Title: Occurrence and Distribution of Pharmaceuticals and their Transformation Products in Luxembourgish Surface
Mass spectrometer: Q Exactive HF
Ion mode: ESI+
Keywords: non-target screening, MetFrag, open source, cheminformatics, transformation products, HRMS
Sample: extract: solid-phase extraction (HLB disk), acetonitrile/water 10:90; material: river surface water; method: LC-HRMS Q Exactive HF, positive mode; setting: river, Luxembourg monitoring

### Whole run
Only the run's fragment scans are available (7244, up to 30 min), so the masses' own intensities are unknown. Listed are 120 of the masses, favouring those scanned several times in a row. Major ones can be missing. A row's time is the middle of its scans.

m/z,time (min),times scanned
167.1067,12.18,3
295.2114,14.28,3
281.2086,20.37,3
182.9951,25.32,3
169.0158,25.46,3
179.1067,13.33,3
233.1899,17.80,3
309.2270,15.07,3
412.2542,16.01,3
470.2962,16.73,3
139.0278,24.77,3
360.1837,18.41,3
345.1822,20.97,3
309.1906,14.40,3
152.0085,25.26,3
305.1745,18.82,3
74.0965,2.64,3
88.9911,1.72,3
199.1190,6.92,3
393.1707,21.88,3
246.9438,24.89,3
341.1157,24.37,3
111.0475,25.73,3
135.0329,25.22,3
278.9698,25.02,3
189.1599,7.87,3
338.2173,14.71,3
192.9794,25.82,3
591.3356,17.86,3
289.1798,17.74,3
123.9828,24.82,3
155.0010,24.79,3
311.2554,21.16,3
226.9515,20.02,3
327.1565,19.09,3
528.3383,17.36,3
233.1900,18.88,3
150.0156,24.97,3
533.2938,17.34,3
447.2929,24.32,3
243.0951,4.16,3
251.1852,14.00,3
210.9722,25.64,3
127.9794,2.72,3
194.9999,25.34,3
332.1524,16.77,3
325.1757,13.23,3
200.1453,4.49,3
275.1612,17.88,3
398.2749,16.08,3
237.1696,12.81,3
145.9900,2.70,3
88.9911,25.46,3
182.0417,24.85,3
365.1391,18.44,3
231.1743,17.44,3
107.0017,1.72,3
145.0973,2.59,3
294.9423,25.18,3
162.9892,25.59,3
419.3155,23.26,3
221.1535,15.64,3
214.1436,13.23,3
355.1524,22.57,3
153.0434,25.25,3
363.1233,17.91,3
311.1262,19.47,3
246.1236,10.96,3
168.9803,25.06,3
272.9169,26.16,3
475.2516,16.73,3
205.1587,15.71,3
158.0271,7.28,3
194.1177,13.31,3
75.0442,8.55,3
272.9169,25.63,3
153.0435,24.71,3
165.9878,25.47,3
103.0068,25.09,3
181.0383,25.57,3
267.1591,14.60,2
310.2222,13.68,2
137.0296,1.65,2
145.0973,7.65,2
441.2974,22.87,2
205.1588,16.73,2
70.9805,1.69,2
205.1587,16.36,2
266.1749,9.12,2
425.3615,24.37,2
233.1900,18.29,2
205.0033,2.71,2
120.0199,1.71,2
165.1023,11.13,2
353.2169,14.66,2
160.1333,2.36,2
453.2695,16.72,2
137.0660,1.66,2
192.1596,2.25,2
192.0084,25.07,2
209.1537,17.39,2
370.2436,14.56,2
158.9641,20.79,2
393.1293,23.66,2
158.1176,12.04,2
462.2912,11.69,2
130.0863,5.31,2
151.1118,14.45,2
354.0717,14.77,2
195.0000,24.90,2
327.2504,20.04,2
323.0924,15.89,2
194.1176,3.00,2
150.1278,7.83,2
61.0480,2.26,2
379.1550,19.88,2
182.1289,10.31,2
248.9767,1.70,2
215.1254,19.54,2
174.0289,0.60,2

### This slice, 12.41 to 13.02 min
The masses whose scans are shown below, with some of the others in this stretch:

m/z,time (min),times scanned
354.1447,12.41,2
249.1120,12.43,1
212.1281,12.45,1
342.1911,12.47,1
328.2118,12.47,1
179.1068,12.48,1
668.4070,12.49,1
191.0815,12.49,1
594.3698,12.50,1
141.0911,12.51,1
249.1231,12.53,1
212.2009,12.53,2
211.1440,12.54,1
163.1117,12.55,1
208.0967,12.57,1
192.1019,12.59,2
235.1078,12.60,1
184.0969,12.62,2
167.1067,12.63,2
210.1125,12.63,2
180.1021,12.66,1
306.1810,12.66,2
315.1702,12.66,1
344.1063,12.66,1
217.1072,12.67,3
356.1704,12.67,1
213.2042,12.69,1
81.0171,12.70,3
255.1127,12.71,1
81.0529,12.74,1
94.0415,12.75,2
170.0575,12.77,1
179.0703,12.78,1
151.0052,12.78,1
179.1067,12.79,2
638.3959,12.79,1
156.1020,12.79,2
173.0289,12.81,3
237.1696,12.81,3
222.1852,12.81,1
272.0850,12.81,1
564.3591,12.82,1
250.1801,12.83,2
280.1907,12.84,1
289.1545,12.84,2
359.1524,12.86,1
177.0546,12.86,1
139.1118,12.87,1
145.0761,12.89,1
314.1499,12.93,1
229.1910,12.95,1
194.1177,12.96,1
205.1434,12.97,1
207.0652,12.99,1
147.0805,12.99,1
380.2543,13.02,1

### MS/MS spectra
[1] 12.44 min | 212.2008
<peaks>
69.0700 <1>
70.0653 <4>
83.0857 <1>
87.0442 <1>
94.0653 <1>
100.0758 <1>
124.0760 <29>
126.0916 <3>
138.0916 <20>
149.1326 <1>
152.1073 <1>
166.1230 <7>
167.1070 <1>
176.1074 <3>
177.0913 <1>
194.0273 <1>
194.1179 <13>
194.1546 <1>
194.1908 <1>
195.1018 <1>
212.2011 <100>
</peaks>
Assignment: Ion formula probably C13H26NO+.

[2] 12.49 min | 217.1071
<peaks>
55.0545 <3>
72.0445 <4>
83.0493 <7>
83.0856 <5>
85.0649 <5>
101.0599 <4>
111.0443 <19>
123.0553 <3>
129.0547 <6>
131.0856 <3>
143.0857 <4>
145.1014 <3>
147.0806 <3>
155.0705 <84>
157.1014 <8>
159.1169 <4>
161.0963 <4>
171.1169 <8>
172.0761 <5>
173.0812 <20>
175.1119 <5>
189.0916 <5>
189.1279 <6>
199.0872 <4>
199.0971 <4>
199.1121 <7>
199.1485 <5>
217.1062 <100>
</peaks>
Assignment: Ion C10H17O5+, likely [M+H]+ of C10H16O5; structure open. Confidence 0.76.
Assigned peaks: 83.0493 = C5H7O+ | 83.0856 = C6H11+ | 85.0649 = C5H9O+ | 101.0599 = C5H9O2+ | 111.0443 = C6H7O2+ | 129.0547 = C6H9O3+ (C4H8O2 lost) | 155.0705 = C8H11O3+ (C2H6O2 lost) | 173.0812 = C8H13O4+ (C2H4O lost) | 199.0971 = C10H15O4+ (H2O lost) | 217.1062 = C10H17O5+ (precursor)

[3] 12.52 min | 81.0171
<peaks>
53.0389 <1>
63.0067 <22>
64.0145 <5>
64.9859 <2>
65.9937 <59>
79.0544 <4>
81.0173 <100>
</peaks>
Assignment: Precursor loses H2O to 63.0067.

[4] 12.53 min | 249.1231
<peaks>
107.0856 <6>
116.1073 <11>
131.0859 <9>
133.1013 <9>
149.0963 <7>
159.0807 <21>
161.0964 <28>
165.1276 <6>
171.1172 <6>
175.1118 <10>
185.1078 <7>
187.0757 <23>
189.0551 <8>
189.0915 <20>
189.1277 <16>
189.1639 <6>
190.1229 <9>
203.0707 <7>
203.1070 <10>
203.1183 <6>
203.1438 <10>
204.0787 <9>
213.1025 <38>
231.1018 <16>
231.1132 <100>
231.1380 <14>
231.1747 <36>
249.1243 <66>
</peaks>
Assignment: Ion formula probably C13H17N2O3+. Confidence 0.63.
Assigned peaks: 107.0856 = C8H11+ | 131.0859 = C10H11+ | 133.1013 = C10H13+ | 149.0963 = C10H13O+ | 159.0807 = C11H11O+ (C2H6N2O2 lost) | 161.0964 = C11H13O+ (C2H4N2O2 lost) | 165.1276 = C11H17O+ (C2N2O2 lost) | 175.1118 = C12H15O+ (CH2N2O2 lost) | 185.1078 = C12H13N2+ (CH2O2 + H2O lost) | 187.0757 = C12H11O2+ (CH6N2O lost) | 189.0551 = C11H9O3+ (C2H8N2 lost) | 189.0915 = C12H13O2+ (CH4N2O lost) | 190.1229 = C12H16NO+ (CHNO2 lost) | 203.0707 = C12H11O3+ (CH6N2 lost) | 203.1183 = C12H15N2O+ (CH2O2 lost) | 213.1025 = C13H13N2O+ (2 H2O lost) | 231.1132 = C13H15N2O2+ (H2O lost) | 249.1243 = C13H17N2O3+ (precursor)

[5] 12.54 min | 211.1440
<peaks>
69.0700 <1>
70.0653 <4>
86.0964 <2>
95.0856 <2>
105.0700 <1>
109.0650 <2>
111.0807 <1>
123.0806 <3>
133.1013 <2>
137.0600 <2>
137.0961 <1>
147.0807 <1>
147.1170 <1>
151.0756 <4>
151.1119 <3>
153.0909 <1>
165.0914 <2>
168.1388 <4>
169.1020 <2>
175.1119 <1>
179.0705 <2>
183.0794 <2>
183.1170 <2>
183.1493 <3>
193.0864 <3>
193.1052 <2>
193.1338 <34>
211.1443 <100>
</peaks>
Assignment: [M+H]+ of C11H18N2O2; a weak lead is Cyclo(proline-leucine), CC(C)CC1NC(=O)C2CCCN2C1=O or something close to it. Confidence 0.63.
Assigned peaks: 69.0700 = C5H9+ | 70.0653 = C4H8N+ | 86.0964 = C5H12N+ | 95.0856 = C7H11+ | 105.0700 = C8H9+ | 109.0650 = C7H9O+ | 111.0807 = C7H11O+ | 123.0806 = C8H11O+ (C3H8N2O lost) | 133.1013 = C10H13+ (CH6N2O2 lost) | 137.0600 = C8H9O2+ (C3H10N2 lost) | 137.0961 = C9H13O+ (C2H6N2O lost) | 147.0807 = C10H11O+ | 151.0756 = C9H11O2+ (C2H8N2 lost) | 151.1119 = C10H15O+ (CH4N2O lost) | 165.0914 = C10H13O2+ (CH6N2 lost) | 168.1388 = C10H18NO+ (HNCO lost) | 183.1493 = C10H19N2O+ (CO lost) | 193.1338 = C11H17N2O+ (H2O lost) | 211.1443 = C11H19N2O2+ (precursor)

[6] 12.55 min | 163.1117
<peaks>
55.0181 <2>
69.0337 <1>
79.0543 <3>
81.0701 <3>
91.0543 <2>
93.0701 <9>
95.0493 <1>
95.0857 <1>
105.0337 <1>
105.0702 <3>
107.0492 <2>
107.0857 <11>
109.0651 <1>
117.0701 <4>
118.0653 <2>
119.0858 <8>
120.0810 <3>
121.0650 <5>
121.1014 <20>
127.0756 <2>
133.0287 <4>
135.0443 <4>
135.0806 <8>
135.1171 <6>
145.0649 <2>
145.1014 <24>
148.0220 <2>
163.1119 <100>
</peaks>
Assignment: Precursor loses H2O to 145.1014, CO to 135.1171, C2H4 to 135.0806, C2H2O to 121.1014. Ranked ion formulas (unconfirmed): C11H15O+, score 0.96. Assuming C11H15O+: peaks explained: 145.1014 C11H13+, 135.1171 C10H15+, 135.0806 C9H11O+, 121.1014 C9H13+, 121.0650 C8H9O+, 119.0858 C9H11+, 117.0701 C9H9+, 109.0651 C7H9O+, 107.0857 C8H11+, 107.0492 C7H7O+, 105.0702 C8H9+, 105.0337 C7H5O+, 95.0857 C7H11+, 95.0493 C6H7O+, 93.0701 C7H9+, 91.0543 C7H7+, 81.0701 C6H9+, 79.0543 C6H7+, 69.0337 C4H5O+, 55.0181 C3H3O+.

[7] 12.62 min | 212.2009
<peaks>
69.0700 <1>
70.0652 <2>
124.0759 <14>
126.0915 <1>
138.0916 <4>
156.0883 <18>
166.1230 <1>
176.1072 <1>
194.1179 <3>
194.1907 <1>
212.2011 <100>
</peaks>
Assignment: By mass alone: 126.0915 C7H12NO+, 70.0652 C4H8N+.

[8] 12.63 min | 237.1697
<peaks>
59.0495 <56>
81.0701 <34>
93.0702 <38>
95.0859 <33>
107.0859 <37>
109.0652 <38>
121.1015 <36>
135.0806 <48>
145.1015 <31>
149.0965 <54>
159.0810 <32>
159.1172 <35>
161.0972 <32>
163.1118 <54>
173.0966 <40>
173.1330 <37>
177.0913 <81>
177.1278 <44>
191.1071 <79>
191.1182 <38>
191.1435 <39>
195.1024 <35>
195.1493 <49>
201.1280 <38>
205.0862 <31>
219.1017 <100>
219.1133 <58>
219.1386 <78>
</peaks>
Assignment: By mass alone: 59.0495 C3H7O+.

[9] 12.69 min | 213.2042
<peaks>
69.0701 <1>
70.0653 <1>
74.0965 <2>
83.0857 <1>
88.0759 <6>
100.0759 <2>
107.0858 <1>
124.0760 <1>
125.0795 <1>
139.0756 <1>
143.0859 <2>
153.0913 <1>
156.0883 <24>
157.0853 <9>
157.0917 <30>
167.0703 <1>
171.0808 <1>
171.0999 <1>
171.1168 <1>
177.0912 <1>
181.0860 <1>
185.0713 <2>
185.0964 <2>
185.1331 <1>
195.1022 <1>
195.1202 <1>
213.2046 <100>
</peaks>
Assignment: By mass alone: 74.0965 C4H12N+.

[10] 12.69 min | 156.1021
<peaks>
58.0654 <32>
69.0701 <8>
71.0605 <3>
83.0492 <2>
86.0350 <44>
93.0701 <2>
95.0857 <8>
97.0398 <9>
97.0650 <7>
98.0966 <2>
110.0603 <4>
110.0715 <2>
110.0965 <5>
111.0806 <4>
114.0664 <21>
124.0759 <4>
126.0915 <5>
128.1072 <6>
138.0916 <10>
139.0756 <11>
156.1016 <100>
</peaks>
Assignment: Ion C8H14NO2+, likely [M+H]+ of C8H13NO2; structure open. Confidence 0.75.
Candidates for C8H13NO2 [M+H]+, with the chance of each: 0.10 Bemegride, CCC1(C)CC(=O)NC(=O)C1 | 0.90 not listed
Assigned peaks: 58.0654 = C3H8N+ (C5H6O2 lost) | 69.0701 = C5H9+ (C3H5NO2 lost) | 83.0492 = C5H7O+ (C3H7NO lost) | 93.0701 = C7H9+ (CH5NO2 lost) | 95.0857 = C7H11+ (CH3NO2 lost) | 97.0650 = C6H9O+ (C2H5NO lost) | 98.0966 = C6H12N+ (C2H2O2 lost) | 110.0603 = C6H8NO+ (C2H6O lost) | 110.0965 = C7H12N+ (CH2O2 lost) | 111.0806 = C7H11O+ (CH3NO lost) | 124.0759 = C7H10NO+ (CH4O lost) | 126.0915 = C7H12NO+ (CH2O lost) | 128.1072 = C7H14NO+ (CO lost) | 138.0916 = C8H12NO+ (H2O lost) | 139.0756 = C8H11O2+ (NH3 lost) | 156.1016 = C8H14NO2+ (precursor)

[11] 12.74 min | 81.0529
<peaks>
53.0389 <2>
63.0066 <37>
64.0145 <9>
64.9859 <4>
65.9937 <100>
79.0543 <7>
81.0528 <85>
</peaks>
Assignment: Ion formula probably C5H6N+. The selected precursor is its M+1 isotope peak.

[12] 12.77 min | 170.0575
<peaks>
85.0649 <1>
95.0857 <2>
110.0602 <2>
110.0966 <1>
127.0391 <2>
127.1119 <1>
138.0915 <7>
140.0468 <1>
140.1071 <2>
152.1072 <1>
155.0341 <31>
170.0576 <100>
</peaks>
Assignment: By mass alone: 127.0391 C6H7O3+. Ranked ion formulas (unconfirmed): C4H13NO4P+, score 0.27.

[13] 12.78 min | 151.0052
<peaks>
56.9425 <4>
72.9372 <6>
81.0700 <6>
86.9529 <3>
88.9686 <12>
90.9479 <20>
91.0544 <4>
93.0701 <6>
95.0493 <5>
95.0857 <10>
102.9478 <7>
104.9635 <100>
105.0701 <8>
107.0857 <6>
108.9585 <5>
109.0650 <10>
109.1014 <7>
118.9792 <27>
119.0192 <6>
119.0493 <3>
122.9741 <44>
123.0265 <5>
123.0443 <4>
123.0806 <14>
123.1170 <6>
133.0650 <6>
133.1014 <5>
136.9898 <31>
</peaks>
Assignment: Likely inorganic or metal-containing ion. Confidence 0.80.

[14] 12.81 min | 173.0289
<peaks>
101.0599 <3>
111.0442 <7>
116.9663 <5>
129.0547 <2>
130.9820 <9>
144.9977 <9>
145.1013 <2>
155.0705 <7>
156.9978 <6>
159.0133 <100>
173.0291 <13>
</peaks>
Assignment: Unassigned.

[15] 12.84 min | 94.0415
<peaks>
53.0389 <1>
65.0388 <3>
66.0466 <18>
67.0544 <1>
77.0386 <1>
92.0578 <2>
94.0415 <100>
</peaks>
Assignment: Precursor loses CO to 66.0466. By mass alone: 65.0388 C5H5+, 53.0389 C4H5+.

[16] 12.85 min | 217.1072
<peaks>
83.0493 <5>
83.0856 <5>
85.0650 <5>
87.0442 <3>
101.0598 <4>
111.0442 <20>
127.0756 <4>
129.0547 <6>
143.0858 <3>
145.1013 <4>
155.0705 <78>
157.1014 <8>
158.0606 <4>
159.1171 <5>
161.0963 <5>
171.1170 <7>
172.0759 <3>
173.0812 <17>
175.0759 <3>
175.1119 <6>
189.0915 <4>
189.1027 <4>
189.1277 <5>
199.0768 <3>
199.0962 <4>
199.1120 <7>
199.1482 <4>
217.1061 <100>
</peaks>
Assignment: Ion formula probably C10H17O5+. Confidence 0.83.
Assigned peaks: 83.0493 = C5H7O+ | 83.0856 = C6H11+ | 85.0650 = C5H9O+ | 101.0598 = C5H9O2+ | 111.0442 = C6H7O2+ | 127.0756 = C7H11O2+ (C3H6O3 lost) | 129.0547 = C6H9O3+ (C4H8O2 lost) | 155.0705 = C8H11O3+ (C2H6O2 lost) | 173.0812 = C8H13O4+ (C2H4O lost) | 199.0962 = C10H15O4+ (H2O lost) | 217.1061 = C10H17O5+ (precursor)

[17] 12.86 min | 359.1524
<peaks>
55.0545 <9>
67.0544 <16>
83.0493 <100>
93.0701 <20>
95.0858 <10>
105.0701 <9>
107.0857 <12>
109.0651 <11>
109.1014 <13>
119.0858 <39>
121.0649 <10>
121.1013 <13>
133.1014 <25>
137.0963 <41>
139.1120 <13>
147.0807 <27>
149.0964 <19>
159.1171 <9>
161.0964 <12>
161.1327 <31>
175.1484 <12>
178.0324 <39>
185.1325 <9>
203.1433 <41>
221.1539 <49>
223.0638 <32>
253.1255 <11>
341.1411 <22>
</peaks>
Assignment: Ion formula probably C17H27O6S+. Confidence 0.63.
Assigned peaks: 55.0545 = C4H7+ | 67.0544 = C5H7+ | 83.0493 = C5H7O+ | 93.0701 = C7H9+ | 95.0858 = C7H11+ | 105.0701 = C8H9+ | 107.0857 = C8H11+ | 109.0651 = C7H9O+ | 109.1014 = C8H13+ | 119.0858 = C9H11+ | 121.0649 = C8H9O+ | 121.1013 = C9H13+ | 133.1014 = C10H13+ | 137.0963 = C9H13O+ | 139.1120 = C9H15O+ | 147.0807 = C10H11O+ | 149.0964 = C10H13O+ | 159.1171 = C12H15+ | 161.0964 = C11H13O+ | 161.1327 = C12H17+ | 175.1484 = C13H19+ | 185.1325 = C14H17+ | 203.1433 = C14H19O+ | 221.1539 = C14H21O2+ | 223.0638 = C8H15O5S+ | 253.1255 = C14H21O2S+ | 341.1411 = C17H25O5S+ (H2O lost)

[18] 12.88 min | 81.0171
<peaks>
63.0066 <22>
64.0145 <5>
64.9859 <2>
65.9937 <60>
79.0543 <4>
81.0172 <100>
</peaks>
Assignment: Precursor loses H2O to 63.0066.

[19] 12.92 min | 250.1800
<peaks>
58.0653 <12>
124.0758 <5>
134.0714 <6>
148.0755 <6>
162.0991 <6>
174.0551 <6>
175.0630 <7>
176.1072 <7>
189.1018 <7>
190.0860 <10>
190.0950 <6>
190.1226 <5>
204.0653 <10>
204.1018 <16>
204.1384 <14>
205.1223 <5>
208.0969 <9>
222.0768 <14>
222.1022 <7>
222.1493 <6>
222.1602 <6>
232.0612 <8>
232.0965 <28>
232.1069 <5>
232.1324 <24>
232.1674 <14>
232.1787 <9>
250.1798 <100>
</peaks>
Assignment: Ion formula probably C15H24NO2+. A better scan would help confirm this.

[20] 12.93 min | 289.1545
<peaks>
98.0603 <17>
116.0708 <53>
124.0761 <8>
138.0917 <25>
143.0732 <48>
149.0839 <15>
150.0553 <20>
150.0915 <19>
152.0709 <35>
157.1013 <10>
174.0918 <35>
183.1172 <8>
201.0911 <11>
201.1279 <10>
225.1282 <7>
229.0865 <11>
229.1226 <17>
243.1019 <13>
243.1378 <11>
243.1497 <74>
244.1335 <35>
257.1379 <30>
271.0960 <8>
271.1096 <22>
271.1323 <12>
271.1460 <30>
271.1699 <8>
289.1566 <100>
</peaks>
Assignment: [M+H]+ of C16H20N2O3; best candidate, uncertain: N-[2-(5-methoxy-1H-indol-3-yl)ethyl]-4-oxopentanamide, COc1ccc2[nH]cc(CCNC(=O)CCC(C)=O)c2c1. Confidence 0.51.
Candidates for C16H20N2O3 [M+H]+, with the chance of each: 0.51 N-[2-(5-methoxy-1H-indol-3-yl)ethyl]-4-oxopentanamide, COc1ccc2[nH]cc(CCNC(=O)CCC(C)=O)c2c1 | 0.04 N-[2-(5-hydroxy-1H-indol-3-yl)ethyl]-5-oxohexanamide, CC(=O)CCCC(=O)NCCc1c[nH]c2ccc(O)cc12 | 0.03 CC(CC(=O)O)CC(=O)NCCc1c[nH]c2ccccc12 | 0.42 not listed
Assigned peaks: 98.0603 = C5H8NO+ | 116.0708 = C5H10NO2+ | 124.0761 = C7H10NO+ | 138.0917 = C8H12NO+ | 143.0732 = C10H9N+• | 149.0839 = C9H11NO+• | 150.0553 = C8H8NO2+ | 150.0915 = C9H12NO+ | 152.0709 = C8H10NO2+ | 157.1013 = C12H13+ | 174.0918 = C11H12NO+ | 183.1172 = C14H15+ | 201.0911 = C13H13O2+ (C3H8N2O lost) | 201.1279 = C14H17O+ (C2H4N2O2 lost) | 229.0865 = C14H13O3+ (C2H8N2 lost) | 229.1226 = C15H17O2+ (CH4N2O lost) | 243.1019 = C15H15O3+ (CH6N2 lost) | 243.1497 = C15H19N2O+ (CH2O2 lost) | 244.1335 = C15H18NO2+ (CH3NO lost) | 289.1566 = C16H21N2O3+ (precursor)

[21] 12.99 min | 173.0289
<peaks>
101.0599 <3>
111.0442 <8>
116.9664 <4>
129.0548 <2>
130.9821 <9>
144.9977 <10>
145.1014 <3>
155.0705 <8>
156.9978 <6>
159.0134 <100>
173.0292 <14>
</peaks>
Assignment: Precursor loses C2H4 to 144.9977.

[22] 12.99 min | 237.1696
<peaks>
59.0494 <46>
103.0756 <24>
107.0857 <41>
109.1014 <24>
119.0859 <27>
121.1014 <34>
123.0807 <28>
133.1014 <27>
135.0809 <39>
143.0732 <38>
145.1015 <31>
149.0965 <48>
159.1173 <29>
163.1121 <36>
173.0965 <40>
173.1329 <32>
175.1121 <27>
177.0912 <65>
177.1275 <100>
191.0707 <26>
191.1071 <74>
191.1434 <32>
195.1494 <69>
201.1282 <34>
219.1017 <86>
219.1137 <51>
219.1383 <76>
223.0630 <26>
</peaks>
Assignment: By mass alone: 103.0756 C5H11O2+, 59.0494 C3H7O+.

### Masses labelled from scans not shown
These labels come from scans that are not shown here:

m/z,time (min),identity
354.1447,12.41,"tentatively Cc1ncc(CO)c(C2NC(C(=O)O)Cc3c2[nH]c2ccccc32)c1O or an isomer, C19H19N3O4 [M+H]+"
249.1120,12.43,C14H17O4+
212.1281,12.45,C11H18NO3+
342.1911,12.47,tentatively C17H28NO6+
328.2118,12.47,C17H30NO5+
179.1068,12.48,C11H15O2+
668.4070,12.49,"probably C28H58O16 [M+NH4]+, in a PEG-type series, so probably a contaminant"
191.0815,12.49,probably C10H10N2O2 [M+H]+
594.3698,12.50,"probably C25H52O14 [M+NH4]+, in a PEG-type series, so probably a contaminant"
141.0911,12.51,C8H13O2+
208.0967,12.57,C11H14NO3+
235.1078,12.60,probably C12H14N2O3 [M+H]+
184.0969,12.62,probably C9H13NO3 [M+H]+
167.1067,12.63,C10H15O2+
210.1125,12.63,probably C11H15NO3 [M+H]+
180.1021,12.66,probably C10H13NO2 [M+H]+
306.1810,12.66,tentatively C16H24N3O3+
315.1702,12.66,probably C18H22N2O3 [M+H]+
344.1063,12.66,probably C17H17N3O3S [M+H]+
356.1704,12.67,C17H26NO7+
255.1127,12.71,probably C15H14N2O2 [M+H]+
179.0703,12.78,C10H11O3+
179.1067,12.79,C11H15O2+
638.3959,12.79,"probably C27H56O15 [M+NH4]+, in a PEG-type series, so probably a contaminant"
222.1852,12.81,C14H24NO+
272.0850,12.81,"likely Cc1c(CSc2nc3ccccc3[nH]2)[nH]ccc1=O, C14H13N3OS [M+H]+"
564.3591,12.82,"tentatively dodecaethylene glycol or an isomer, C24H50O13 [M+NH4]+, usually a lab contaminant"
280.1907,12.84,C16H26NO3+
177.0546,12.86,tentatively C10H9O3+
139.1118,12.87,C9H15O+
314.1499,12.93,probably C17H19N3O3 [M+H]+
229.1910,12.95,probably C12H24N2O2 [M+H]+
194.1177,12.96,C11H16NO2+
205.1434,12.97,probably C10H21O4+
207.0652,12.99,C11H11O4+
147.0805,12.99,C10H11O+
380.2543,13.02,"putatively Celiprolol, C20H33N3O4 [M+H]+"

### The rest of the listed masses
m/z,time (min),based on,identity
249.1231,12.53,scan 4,tentatively C13H17N2O3+
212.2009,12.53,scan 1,tentatively C13H26NO+
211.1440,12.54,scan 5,"tentatively Cyclo(proline-leucine) or an isomer, C11H18N2O2 [M+H]+"
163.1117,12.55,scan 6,no label
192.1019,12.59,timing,probably [M+H-H2O]+ of the molecule that gives 210.1125 (C11H15NO3)
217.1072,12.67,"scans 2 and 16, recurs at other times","probably C10H16O5 [M+H]+ (perhaps background, or a peak's tail)"
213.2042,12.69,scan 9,no label
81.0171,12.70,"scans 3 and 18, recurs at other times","no label (perhaps background, or a peak's tail)"
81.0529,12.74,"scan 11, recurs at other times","perhaps an isotope peak of C5H6N+ (perhaps background, or a peak's tail)"
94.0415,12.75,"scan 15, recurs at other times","no label (perhaps background, or a peak's tail)"
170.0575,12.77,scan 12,no label
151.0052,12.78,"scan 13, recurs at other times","probably an inorganic or metal-containing ion (perhaps background, or a peak's tail)"
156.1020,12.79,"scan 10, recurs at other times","probably C8H13NO2 [M+H]+ (perhaps background, or a peak's tail)"
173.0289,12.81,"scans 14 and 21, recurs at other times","no label (perhaps background, or a peak's tail)"
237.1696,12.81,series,"likely an ethoxylated polymer, one of a series with steps of C2H4O"
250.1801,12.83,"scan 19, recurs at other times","tentatively C15H24NO2+ (perhaps background, or a peak's tail)"
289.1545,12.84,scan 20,"tentatively N-[2-(5-methoxy-1H-indol-3-yl)ethyl]-4-oxopentanamide, C16H20N2O3 [M+H]+"
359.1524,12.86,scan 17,tentatively C17H27O6S+
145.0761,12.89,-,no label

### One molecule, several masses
- At 12.63 min, 2 masses probably come from one molecule, C11H15NO3: 210.1125 [M+H]+ and 192.1019 [M+H-H2O]+.